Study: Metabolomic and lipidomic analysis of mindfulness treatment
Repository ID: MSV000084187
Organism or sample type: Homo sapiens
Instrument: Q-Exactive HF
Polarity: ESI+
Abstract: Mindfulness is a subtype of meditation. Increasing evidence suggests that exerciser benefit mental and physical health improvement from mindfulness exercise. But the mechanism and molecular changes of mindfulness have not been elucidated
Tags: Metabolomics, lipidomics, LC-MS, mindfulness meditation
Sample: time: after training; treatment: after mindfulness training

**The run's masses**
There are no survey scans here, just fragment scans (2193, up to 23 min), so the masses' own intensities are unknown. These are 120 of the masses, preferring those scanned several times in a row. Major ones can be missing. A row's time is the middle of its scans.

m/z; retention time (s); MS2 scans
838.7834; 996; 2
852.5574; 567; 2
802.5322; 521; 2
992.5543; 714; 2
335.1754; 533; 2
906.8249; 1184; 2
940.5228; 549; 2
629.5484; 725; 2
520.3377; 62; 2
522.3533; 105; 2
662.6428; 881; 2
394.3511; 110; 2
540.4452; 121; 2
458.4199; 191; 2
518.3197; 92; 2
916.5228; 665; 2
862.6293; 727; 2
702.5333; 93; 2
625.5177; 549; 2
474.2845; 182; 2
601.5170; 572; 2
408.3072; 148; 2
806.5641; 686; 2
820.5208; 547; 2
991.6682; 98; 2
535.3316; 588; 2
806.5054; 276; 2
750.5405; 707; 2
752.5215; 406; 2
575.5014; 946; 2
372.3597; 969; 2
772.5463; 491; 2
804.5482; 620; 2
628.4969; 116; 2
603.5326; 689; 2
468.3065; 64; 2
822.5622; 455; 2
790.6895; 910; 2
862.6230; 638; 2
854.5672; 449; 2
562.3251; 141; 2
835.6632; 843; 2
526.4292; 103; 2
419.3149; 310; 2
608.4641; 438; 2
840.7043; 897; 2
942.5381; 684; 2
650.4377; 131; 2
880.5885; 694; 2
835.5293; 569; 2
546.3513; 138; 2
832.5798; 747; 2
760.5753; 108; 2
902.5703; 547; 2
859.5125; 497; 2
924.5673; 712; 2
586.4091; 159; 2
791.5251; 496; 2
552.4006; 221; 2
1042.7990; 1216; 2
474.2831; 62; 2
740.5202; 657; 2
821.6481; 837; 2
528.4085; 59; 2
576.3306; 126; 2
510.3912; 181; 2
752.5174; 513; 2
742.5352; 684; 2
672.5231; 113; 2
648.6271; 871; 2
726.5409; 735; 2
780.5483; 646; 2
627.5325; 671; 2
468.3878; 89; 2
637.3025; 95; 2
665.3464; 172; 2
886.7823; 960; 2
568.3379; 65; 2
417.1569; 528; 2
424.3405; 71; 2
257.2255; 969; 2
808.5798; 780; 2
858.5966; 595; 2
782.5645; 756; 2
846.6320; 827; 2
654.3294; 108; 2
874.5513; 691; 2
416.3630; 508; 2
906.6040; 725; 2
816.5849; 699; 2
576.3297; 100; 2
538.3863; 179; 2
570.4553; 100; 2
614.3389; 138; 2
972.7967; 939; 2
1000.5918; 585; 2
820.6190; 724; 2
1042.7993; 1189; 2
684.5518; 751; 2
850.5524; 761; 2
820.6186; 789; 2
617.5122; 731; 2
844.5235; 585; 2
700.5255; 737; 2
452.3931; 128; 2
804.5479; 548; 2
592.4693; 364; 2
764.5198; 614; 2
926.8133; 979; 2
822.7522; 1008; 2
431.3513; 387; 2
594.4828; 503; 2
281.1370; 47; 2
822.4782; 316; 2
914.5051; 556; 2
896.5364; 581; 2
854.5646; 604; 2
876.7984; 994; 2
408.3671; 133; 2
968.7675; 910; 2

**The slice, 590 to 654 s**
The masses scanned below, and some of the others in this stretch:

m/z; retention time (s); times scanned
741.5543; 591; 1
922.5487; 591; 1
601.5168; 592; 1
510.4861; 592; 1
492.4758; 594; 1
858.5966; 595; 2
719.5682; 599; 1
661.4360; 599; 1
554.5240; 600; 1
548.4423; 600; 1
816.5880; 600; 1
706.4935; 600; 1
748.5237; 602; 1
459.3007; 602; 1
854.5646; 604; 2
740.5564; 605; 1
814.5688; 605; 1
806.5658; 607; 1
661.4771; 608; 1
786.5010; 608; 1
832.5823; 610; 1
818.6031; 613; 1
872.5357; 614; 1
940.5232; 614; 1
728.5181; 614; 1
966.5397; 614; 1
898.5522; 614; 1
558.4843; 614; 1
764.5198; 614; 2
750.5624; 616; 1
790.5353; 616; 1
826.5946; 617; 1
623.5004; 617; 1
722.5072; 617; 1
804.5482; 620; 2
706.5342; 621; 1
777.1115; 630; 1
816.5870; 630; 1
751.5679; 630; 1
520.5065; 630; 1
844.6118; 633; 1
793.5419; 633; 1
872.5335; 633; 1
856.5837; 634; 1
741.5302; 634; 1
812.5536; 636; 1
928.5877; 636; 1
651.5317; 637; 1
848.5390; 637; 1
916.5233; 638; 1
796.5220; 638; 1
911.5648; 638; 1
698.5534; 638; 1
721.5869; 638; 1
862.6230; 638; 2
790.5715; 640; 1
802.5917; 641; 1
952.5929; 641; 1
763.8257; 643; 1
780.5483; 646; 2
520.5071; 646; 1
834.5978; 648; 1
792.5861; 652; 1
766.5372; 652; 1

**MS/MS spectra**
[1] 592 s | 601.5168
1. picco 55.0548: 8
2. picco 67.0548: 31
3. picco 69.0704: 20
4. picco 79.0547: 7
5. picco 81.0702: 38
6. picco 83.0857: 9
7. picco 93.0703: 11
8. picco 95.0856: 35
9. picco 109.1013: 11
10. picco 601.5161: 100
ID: Likely formula C39H70O5 ([M+H-H2O]+, ion C39H69O4+).
Fragment ions: 55.0548: C4H7+; 67.0548: C5H7+; 69.0704: C5H9+; 79.0547: C6H7+; 81.0702: C6H9+; 83.0857: C6H11+; 93.0703: C7H9+; 95.0856: C7H11+; 109.1013: C8H13+; 601.5161: C39H69O4+ precursor

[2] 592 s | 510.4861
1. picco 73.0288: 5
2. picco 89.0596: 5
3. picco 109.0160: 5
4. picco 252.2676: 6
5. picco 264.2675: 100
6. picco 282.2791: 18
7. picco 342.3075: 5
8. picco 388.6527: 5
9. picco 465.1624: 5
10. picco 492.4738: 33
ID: Cer 18:1;O2/14:0, C32H63NO3, [M+H]+; ceramide by its class-specific fragments.
Fragment ions: 73.0288: C3H5O2+; 282.2791: C18H36NO+

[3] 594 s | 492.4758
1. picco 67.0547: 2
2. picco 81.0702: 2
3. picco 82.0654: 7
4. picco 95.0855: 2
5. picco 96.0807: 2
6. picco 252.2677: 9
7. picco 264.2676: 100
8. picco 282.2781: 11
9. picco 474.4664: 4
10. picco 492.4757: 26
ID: Comes out with scan 2, and together they fit one molecule, C32H63NO3, as [M+H]+ there and [M+H-H2O]+ here. So this ion is probably C32H62NO2+.

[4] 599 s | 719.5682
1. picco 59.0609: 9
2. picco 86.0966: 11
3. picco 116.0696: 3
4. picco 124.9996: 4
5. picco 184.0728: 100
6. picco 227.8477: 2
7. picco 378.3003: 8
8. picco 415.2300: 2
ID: Likely formula C39H79N2O7P ([M+H]+, ion C39H80N2O7P+).
Fragment ions: 59.0609: C2H7N2+; 86.0966: C5H12N+; 124.9996: C2H6O4P+; 184.0728: C5H15NO4P+; 378.3003: C23H40NO3+

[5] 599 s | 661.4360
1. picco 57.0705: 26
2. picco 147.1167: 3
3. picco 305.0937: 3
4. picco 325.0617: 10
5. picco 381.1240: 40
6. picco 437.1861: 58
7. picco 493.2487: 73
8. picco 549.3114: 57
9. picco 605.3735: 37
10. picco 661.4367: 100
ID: Ion formula probably C42H62O4P+.
Candidates for C42H61O4P [M+H]+, with the chance of each: CC(C)(C)c1ccc(OP2(=O)Oc3c(cc(C(C)(C)C)cc3C(C)(C)C)-c3cc(C(C)(C)C)cc(C(C)(C)C)c3O2)c(C(C)(C)C)c1 (in silico): 0.15; other: 0.85
Fragment ions: 57.0705: C4H9+; 325.0617: C18H14O4P+; 381.1240: C22H22O4P+; 437.1861: C26H30O4P+; 493.2487: C30H38O4P+; 549.3114: C34H46O4P+; 605.3735: C38H54O4P+; 661.4367: C42H62O4P+ precursor

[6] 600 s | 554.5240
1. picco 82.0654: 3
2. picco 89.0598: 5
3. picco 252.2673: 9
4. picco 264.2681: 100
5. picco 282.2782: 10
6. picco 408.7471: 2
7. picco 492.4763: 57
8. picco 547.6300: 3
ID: Low-mass fragments fit 89.0598 C4H9O2+. Candidate ion formulas, none certain: C33H68N3O3+, score 0.13.

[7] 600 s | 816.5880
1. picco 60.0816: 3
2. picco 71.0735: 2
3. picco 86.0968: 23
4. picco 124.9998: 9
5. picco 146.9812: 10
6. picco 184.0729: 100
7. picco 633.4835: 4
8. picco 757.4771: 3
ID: Ion formula probably C46H84NNaO7P+.
Fragment ions: 86.0968: C5H12N+; 146.9812: C2H5NaO4P+

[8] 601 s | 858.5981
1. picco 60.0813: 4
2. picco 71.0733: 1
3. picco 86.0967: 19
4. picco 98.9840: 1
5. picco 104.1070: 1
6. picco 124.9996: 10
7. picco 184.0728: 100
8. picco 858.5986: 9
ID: phosphatidylcholine; PC 42:8; C50H84NO8P; [M+H]+.
Fragment ions: 86.0967: C5H12N+; 124.9996: C2H6O4P+; 184.0728: C5H15NO4P+; 858.5986: C50H85NO8P+ precursor

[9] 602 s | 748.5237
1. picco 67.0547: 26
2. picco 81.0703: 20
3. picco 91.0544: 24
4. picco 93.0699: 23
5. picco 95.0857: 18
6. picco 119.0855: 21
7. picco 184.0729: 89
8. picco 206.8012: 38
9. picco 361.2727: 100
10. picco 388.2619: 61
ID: Ion formula C43H75NO7P+; adduct and structure open.
Fragment ions: 67.0547: C5H7+; 81.0703: C6H9+; 91.0544: C7H7+; 93.0699: C7H9+; 95.0857: C7H11+; 119.0855: C9H11+; 184.0729: C5H15NO4P+; 361.2727: C23H37O3+; 388.2619: C20H39NO4P+

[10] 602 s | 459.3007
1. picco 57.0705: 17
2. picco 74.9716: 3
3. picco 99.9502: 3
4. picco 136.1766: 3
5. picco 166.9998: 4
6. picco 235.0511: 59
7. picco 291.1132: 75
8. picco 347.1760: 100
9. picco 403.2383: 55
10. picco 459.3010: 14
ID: Likely formula C28H43O3P ([M+H]+, ion C28H44O3P+). Likely class: Benzene and substituted derivatives.
Candidates for C28H43O3P [M+H]+, with the chance of each: bis(2,4-ditert-butylphenyl) hydrogen phosphite, CC(C)(C)c1ccc(OP(O)Oc2ccc(C(C)(C)C)cc2C(C)(C)C)c(C(C)(C)C)c1: 0.49; bis(3,5-ditert-butylphenyl) hydrogen phosphite, CC(C)(C)c1cc(OP(O)Oc2cc(C(C)(C)C)cc(C(C)(C)C)c2)cc(C(C)(C)C)c1: 0.03; bis(3,4-ditert-butylphenyl) hydrogen phosphite, CC(C)(C)c1ccc(OP(O)Oc2ccc(C(C)(C)C)c(C(C)(C)C)c2)cc1C(C)(C)C: 0.03; other: 0.45
Fragment ions: 57.0705: C4H9+; 235.0511: C12H12O3P+; 347.1760: C20H28O3P+; 403.2383: C24H36O3P+; 459.3010: C28H44O3P+ precursor

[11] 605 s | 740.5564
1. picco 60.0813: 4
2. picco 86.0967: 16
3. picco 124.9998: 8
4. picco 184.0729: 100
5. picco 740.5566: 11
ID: Likely the lipid PC O-34:4 (C42H78NO7P, [M+H]+).
Fragment ions: 86.0967: C5H12N+; 124.9998: C2H6O4P+; 184.0729: C5H15NO4P+; 740.5566: C42H79NO7P+ precursor

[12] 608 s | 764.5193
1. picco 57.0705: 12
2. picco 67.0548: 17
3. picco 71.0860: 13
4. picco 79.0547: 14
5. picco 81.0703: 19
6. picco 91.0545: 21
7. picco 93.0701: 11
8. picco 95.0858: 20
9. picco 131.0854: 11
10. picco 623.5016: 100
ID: Ion formula C43H75NO8P+; adduct and structure open.
Fragment ions: 57.0705: C4H9+; 67.0548: C5H7+; 71.0860: C5H11+; 79.0547: C6H7+; 81.0703: C6H9+; 91.0545: C7H7+; 93.0701: C7H9+; 95.0858: C7H11+; 131.0854: C10H11+

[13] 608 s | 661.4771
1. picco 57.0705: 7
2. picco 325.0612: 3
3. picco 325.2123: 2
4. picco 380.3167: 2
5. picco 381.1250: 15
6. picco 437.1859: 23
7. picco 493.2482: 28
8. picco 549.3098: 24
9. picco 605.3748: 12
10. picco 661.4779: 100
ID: Ion formula probably C41H66NaO5+. This ion alone may not settle the call. Some main peaks are unassigned, so the spectrum may be mixed.

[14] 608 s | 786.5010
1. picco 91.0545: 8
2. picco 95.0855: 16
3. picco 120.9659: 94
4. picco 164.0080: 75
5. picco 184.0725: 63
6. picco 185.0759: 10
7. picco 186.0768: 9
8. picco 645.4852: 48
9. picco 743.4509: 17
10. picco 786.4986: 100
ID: Precursor loses C2H8NO4P to 645.4852. Low-mass fragments fit 95.0855 C7H11+, 91.0545 C7H7+.

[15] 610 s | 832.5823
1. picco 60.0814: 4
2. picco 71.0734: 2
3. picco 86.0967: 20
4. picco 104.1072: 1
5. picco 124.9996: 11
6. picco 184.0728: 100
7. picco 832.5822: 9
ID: phosphatidylcholine; PC 40:7; C48H82NO8P; [M+H]+.
Fragment ions: 86.0967: C5H12N+; 124.9996: C2H6O4P+; 184.0728: C5H15NO4P+; 832.5822: C48H83NO8P+ precursor

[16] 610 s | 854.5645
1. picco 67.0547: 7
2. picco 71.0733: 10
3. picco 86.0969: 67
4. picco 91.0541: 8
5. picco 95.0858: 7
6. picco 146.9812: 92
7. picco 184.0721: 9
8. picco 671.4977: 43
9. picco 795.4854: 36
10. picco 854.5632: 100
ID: Likely formula C48H82NO8P ([M+Na]+, ion C48H82NNaO8P+). Likely class: Glycerophospholipids.
Fragment ions: 67.0547: C5H7+; 86.0969: C5H12N+; 91.0541: C7H7+; 95.0858: C7H11+; 146.9812: C2H5NaO4P+; 854.5632: C48H82NNaO8P+ precursor

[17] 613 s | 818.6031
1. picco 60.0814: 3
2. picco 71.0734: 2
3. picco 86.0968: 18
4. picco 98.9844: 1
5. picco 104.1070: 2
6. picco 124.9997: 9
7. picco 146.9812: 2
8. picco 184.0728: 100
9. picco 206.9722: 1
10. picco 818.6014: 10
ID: Likely formula C48H84NO7P ([M+H]+, ion C48H85NO7P+). Likely class: Glycerophospholipids.
Fragment ions: 86.0968: C5H12N+; 124.9997: C2H6O4P+; 184.0728: C5H15NO4P+; 818.6014: C48H85NO7P+ precursor

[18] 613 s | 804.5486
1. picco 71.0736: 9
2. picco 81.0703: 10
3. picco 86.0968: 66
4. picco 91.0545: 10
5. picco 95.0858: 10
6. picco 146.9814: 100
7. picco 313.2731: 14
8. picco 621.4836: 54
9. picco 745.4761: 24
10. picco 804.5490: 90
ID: Ion formula C44H80NNaO8P+; adduct and structure open.
Fragment ions: 81.0703: C6H9+; 86.0968: C5H12N+; 91.0545: C7H7+; 95.0858: C7H11+; 146.9814: C2H5NaO4P+; 313.2731: C19H37O3+; 745.4761: C41H71NaO8P+; 804.5490: C44H80NNaO8P+ precursor

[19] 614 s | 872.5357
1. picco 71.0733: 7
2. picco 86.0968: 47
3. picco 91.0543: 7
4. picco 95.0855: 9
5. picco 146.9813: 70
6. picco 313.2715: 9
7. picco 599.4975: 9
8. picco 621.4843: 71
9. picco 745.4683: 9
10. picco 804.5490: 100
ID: Low-mass fragments fit 95.0855 C7H11+, 91.0543 C7H7+, 86.0968 C5H12N+. Commonly read as 86.0968 (leucine or isoleucine immonium), though other structures fit.

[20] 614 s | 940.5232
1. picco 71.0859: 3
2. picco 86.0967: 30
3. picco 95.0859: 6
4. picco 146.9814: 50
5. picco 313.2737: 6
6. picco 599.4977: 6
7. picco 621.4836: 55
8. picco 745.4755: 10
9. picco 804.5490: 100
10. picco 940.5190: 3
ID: Low-mass fragments fit 95.0859 C7H11+, 86.0967 C5H12N+. Commonly read as 86.0967 (leucine or isoleucine immonium), though other structures fit.

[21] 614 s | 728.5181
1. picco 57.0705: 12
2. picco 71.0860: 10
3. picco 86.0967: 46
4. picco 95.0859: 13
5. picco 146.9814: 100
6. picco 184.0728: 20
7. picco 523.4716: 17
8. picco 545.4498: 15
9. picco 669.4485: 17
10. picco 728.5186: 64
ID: Likely formula C38H76NO8P ([M+Na]+, ion C38H76NNaO8P+).
Fragment ions: 57.0705: C4H9+; 71.0860: C5H11+; 86.0967: C5H12N+; 95.0859: C7H11+; 146.9814: C2H5NaO4P+; 669.4485: C35H67NaO8P+; 728.5186: C38H76NNaO8P+ precursor

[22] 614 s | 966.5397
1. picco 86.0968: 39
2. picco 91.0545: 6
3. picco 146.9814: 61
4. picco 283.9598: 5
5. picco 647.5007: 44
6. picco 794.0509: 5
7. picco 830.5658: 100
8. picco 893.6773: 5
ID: Low-mass fragments fit 91.0545 C7H7+, 86.0968 C5H12N+. Commonly read as 86.0968 (leucine or isoleucine immonium), though other structures fit.

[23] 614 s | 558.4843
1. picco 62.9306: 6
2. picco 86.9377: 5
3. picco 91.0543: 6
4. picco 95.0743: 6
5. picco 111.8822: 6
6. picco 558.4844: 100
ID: Ion formula C34H65NNaO3+; adduct and structure open. This ion alone may not settle the call.

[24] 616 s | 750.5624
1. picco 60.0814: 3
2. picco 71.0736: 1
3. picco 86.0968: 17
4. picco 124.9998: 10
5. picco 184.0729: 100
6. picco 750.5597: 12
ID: Ion formula C40H81NO9P+; adduct and structure open.
Fragment ions: 86.0968: C5H12N+; 124.9998: C2H6O4P+; 184.0729: C5H15NO4P+; 750.5597: C40H81NO9P+ precursor

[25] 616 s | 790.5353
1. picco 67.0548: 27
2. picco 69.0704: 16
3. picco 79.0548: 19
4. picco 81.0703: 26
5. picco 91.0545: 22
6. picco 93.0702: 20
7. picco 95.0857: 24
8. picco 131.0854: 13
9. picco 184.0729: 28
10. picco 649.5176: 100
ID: Ion formula C45H77NO8P+; adduct and structure open.
Fragment ions: 67.0548: C5H7+; 69.0704: C5H9+; 79.0548: C6H7+; 81.0703: C6H9+; 91.0545: C7H7+; 93.0702: C7H9+; 95.0857: C7H11+; 131.0854: C10H11+; 184.0729: C5H15NO4P+

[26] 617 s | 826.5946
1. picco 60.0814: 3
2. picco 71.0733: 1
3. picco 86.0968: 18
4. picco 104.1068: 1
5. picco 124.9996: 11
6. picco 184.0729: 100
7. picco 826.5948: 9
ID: Likely formula C46H84NO9P ([M+H]+, ion C46H85NO9P+).
Fragment ions: 86.0968: C5H12N+; 124.9996: C2H6O4P+; 184.0729: C5H15NO4P+; 826.5948: C46H85NO9P+ precursor

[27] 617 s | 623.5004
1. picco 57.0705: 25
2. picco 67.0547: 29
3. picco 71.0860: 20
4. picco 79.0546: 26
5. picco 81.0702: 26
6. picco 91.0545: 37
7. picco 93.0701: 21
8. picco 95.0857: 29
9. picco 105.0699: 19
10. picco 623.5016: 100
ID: Ion formula probably C41H67O4+.
Fragment ions: 57.0705: C4H9+; 67.0547: C5H7+; 71.0860: C5H11+; 79.0546: C6H7+; 81.0702: C6H9+; 91.0545: C7H7+; 93.0701: C7H9+; 95.0857: C7H11+; 105.0699: C8H9+; 623.5016: C41H67O4+ precursor

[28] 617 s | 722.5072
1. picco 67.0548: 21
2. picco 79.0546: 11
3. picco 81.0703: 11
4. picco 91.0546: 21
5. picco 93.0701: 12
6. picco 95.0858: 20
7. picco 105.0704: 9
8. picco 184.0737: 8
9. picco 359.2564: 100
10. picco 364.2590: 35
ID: Ion formula C41H73NO7P+; adduct and structure open.

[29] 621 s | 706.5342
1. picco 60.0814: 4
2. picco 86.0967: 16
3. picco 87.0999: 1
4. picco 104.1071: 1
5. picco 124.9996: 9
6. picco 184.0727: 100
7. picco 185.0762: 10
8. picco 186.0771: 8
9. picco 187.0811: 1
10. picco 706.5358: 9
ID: Level 3: PC 30:0 | C38H76NO8P | [M+H]+. Only the total of carbons and double bonds is known.
Fragment ions: 86.0967: C5H12N+; 124.9996: C2H6O4P+; 184.0727: C5H15NO4P+; 706.5358: C38H77NO8P+ precursor

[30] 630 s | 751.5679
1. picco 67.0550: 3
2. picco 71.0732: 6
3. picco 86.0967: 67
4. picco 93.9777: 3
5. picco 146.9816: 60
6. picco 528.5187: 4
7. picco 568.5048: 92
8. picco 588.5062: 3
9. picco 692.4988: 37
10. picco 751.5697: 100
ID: Likely formula C41H81N2O6P ([M+Na]+, ion C41H81N2NaO6P+).
Fragment ions: 86.0967: C5H12N+; 146.9816: C2H5NaO4P+; 568.5048: C36H67NNaO2+; 692.4988: C38H72NNaO6P+; 751.5697: C41H81N2NaO6P+ precursor

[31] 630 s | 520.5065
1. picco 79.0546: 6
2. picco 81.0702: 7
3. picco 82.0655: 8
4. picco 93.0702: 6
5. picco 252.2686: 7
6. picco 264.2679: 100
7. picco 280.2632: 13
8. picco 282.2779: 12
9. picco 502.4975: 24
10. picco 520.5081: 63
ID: Ion formula C34H66NO2+; adduct and structure open.
Fragment ions: 79.0546: C6H7+; 81.0702: C6H9+; 82.0655: C5H8N+; 93.0702: C7H9+; 252.2686: C17H34N+; 264.2679: C18H34N+; 280.2632: C18H34NO+; 502.4975: C34H64NO+; 520.5081: C34H66NO2+ precursor

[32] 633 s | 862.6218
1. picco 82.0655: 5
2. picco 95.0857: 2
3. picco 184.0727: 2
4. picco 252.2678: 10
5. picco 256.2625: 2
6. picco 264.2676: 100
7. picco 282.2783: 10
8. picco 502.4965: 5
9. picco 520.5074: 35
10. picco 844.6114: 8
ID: [M+H]+ of Hex2Cer 18:1;O2/16:0, C46H87NO13; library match, given at the level the spectrum supports.
Fragment ions: 252.2678: C17H34N+; 282.2783: C18H36NO+; 502.4965: C34H64NO+; 520.5074: C34H66NO2+

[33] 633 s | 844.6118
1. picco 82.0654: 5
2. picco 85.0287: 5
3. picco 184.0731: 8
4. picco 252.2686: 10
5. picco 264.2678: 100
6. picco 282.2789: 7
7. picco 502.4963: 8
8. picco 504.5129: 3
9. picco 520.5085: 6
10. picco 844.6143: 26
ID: Likely the lipid Hex2Cer 34:1;O2 (C46H87NO13, [M+H-H2O]+).
Fragment ions: 82.0654: C5H8N+; 85.0287: C4H5O2+; 252.2686: C17H34N+; 264.2678: C18H34N+; 282.2789: C18H36NO+; 520.5085: C34H66NO2+; 844.6143: C46H86NO12+ precursor

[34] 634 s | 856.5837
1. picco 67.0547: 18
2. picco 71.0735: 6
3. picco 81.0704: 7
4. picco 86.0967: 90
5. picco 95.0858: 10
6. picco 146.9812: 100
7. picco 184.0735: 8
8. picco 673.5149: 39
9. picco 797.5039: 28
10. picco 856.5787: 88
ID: Likely formula C48H84NO8P ([M+Na]+, ion C48H84NNaO8P+).
Fragment ions: 67.0547: C5H7+; 81.0704: C6H9+; 86.0967: C5H12N+; 95.0858: C7H11+; 146.9812: C2H5NaO4P+; 856.5787: C48H84NNaO8P+ precursor

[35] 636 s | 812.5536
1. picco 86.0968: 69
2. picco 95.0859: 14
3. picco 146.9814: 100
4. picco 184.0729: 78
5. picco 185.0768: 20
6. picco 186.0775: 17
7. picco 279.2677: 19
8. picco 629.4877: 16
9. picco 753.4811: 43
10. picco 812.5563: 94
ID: Likely the lipid PC O-38:7 (C46H80NO7P, [M+Na]+).
Fragment ions: 86.0968: C5H12N+; 95.0859: C7H11+; 146.9814: C2H5NaO4P+; 279.2677: C19H35O+; 753.4811: C43H71NaO7P+; 812.5563: C46H80NNaO7P+ precursor

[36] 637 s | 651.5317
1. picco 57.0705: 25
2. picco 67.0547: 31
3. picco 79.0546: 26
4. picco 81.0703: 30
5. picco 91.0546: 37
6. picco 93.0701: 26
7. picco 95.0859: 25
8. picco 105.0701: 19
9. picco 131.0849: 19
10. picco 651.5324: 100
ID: Ion formula probably C43H71O4+.
Fragment ions: 57.0705: C4H9+; 67.0547: C5H7+; 79.0546: C6H7+; 81.0703: C6H9+; 91.0546: C7H7+; 93.0701: C7H9+; 95.0859: C7H11+; 105.0701: C8H9+; 131.0849: C10H11+; 651.5324: C43H71O4+ precursor

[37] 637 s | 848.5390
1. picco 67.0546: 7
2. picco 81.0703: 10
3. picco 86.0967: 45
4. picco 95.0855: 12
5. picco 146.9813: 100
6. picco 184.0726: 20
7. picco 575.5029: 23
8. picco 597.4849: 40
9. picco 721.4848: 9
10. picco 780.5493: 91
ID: Low-mass fragments fit 95.0855 C7H11+, 86.0967 C5H12N+, 81.0703 C6H9+, 67.0546 C5H7+.

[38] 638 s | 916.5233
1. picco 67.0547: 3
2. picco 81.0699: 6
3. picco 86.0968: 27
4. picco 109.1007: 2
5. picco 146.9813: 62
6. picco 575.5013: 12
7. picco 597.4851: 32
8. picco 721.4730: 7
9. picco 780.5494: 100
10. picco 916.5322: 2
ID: Low-mass fragments fit 86.0968 C5H12N+, 81.0699 C6H9+. Commonly read as 86.0968 (leucine or isoleucine immonium), though other structures fit.

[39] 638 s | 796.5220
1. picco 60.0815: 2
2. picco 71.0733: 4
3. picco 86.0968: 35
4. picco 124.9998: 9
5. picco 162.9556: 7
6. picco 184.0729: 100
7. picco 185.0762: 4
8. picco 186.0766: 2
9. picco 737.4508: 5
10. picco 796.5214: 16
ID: Likely the lipid PC 34:2 (C42H80NO8P, [M+K]+). This ion alone may not settle the call.
Fragment ions: 86.0968: C5H12N+; 162.9556: C2H5KO4P+; 737.4508: C39H71KO8P+; 796.5214: C42H80KNO8P+ precursor

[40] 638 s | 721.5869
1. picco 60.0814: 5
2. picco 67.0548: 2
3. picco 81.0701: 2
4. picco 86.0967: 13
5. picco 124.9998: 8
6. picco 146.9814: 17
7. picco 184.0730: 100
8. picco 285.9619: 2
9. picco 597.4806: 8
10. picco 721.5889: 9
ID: Low-mass fragments fit 86.0967 C5H12N+, 60.0814 C3H10N+.

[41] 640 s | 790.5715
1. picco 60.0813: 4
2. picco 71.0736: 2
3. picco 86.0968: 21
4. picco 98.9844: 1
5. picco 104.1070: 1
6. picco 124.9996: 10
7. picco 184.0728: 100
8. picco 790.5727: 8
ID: Appears at about the same time as scan 35, and together they fit one molecule, C46H80NO7P, as [M+Na]+ there and [M+H]+ here. Level 3: PC O-38:7 | C46H80NO7P | [M+H]+.
Fragment ions: 86.0968: C5H12N+; 124.9996: C2H6O4P+; 184.0728: C5H15NO4P+; 790.5727: C46H81NO7P+ precursor

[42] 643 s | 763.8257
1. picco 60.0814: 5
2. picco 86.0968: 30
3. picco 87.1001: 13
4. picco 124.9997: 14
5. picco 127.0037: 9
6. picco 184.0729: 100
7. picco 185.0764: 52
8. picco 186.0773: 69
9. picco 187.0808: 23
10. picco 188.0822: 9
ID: Low-mass fragments fit 86.0968 C5H12N+, 60.0814 C3H10N+.

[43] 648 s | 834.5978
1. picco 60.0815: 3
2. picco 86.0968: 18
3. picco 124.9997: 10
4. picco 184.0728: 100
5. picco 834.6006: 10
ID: Likely the lipid PC 40:6 (C48H84NO8P, [M+H]+). A better scan would help confirm this.
Fragment ions: 86.0968: C5H12N+; 124.9997: C2H6O4P+; 184.0728: C5H15NO4P+; 834.6006: C48H85NO8P+ precursor

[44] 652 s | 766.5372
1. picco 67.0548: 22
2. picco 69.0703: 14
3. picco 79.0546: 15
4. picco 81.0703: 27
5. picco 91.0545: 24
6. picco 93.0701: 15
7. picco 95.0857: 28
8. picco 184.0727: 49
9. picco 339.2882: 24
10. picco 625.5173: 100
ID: Ion formula C43H77NO8P+; adduct and structure open.
Fragment ions: 67.0548: C5H7+; 69.0703: C5H9+; 79.0546: C6H7+; 81.0703: C6H9+; 91.0545: C7H7+; 93.0701: C7H9+; 95.0857: C7H11+; 184.0727: C5H15NO4P+; 339.2882: C21H39O3+

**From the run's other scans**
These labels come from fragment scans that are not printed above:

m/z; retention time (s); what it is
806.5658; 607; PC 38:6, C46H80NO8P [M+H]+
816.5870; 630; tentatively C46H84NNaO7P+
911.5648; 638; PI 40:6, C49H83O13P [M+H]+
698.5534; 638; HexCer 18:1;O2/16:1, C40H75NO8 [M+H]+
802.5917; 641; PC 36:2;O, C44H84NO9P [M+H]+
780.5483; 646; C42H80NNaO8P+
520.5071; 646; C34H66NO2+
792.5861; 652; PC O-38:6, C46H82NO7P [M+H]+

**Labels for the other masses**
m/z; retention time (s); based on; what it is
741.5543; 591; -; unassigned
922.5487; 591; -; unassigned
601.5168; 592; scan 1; probably C39H70O5 [M+H-H2O]+
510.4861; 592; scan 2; Cer 18:1;O2/14:0, C32H63NO3 [M+H]+
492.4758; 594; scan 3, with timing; probably [M+H-H2O]+ of the molecule that gives 510.4861 (Cer 18:1;O2/14:0)
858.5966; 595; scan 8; PC 42:8, C50H84NO8P [M+H]+
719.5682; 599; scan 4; probably C39H79N2O7P [M+H]+
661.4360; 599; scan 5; tentatively C42H62O4P+
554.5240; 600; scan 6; unassigned
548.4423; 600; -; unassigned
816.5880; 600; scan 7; tentatively C46H84NNaO7P+
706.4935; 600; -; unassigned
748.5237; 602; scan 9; C43H75NO7P+
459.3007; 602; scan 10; probably C28H43O3P [M+H]+
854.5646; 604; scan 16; probably C48H82NO8P [M+Na]+
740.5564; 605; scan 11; likely PC O-34:4, C42H78NO7P [M+H]+
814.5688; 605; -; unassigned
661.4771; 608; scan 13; tentatively C41H66NaO5+ (the spectrum may be mixed)
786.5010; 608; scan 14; unassigned
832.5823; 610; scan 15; PC 40:7, C48H82NO8P [M+H]+
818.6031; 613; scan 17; probably C48H84NO7P [M+H]+
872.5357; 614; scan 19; unassigned
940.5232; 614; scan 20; unassigned
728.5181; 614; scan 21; probably C38H76NO8P [M+Na]+
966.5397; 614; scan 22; unassigned
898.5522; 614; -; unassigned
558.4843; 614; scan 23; probably C34H65NNaO3+
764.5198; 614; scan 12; C43H75NO8P+
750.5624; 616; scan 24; C40H81NO9P+
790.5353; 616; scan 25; C45H77NO8P+
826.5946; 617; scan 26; probably C46H84NO9P [M+H]+
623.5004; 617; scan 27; tentatively C41H67O4+
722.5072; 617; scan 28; probably C41H73NO7P+
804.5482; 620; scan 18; C44H80NNaO8P+
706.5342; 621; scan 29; PC 30:0, C38H76NO8P [M+H]+
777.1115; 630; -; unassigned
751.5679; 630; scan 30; probably C41H81N2O6P [M+Na]+
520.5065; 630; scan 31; C34H66NO2+
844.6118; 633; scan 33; likely Hex2Cer 34:1;O2, C46H87NO13 [M+H-H2O]+
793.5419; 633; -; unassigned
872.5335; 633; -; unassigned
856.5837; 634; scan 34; probably C48H84NO8P [M+Na]+
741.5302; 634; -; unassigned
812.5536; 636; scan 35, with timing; probably [M+Na]+ of the molecule that gives 790.5715 (PC O-38:7)
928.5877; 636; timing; probably [M+NH4]+ of the molecule that gives 911.5648 (PI 40:6)
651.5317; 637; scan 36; tentatively C43H71O4+
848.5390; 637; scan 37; unassigned
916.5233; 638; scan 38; unassigned
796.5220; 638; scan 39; likely PC 34:2, C42H80NO8P [M+K]+
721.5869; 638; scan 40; unassigned
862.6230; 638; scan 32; putatively Hex2Cer 18:1;O2/16:0, C46H87NO13 [M+H]+
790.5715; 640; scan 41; PC O-38:7, C46H80NO7P [M+H]+
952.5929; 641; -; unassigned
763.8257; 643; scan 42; unassigned
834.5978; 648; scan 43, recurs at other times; likely PC 40:6, C48H84NO8P [M+H]+ (perhaps background, or a peak's tail)
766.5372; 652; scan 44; C43H77NO8P+

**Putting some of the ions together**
- At 592 s, 2 masses probably come from one molecule, Cer 18:1;O2/14:0 (C32H63NO3): 510.4861 [M+H]+ and 492.4758 [M+H-H2O]+.
- At 638 s, 2 masses probably come from one molecule, PI 40:6 (C49H83O13P): 911.5648 [M+H]+ and 928.5877 [M+NH4]+.
- At 640 s, 2 masses probably come from one molecule, PC O-38:7 (C46H80NO7P): 790.5715 [M+H]+ and 812.5536 [M+Na]+.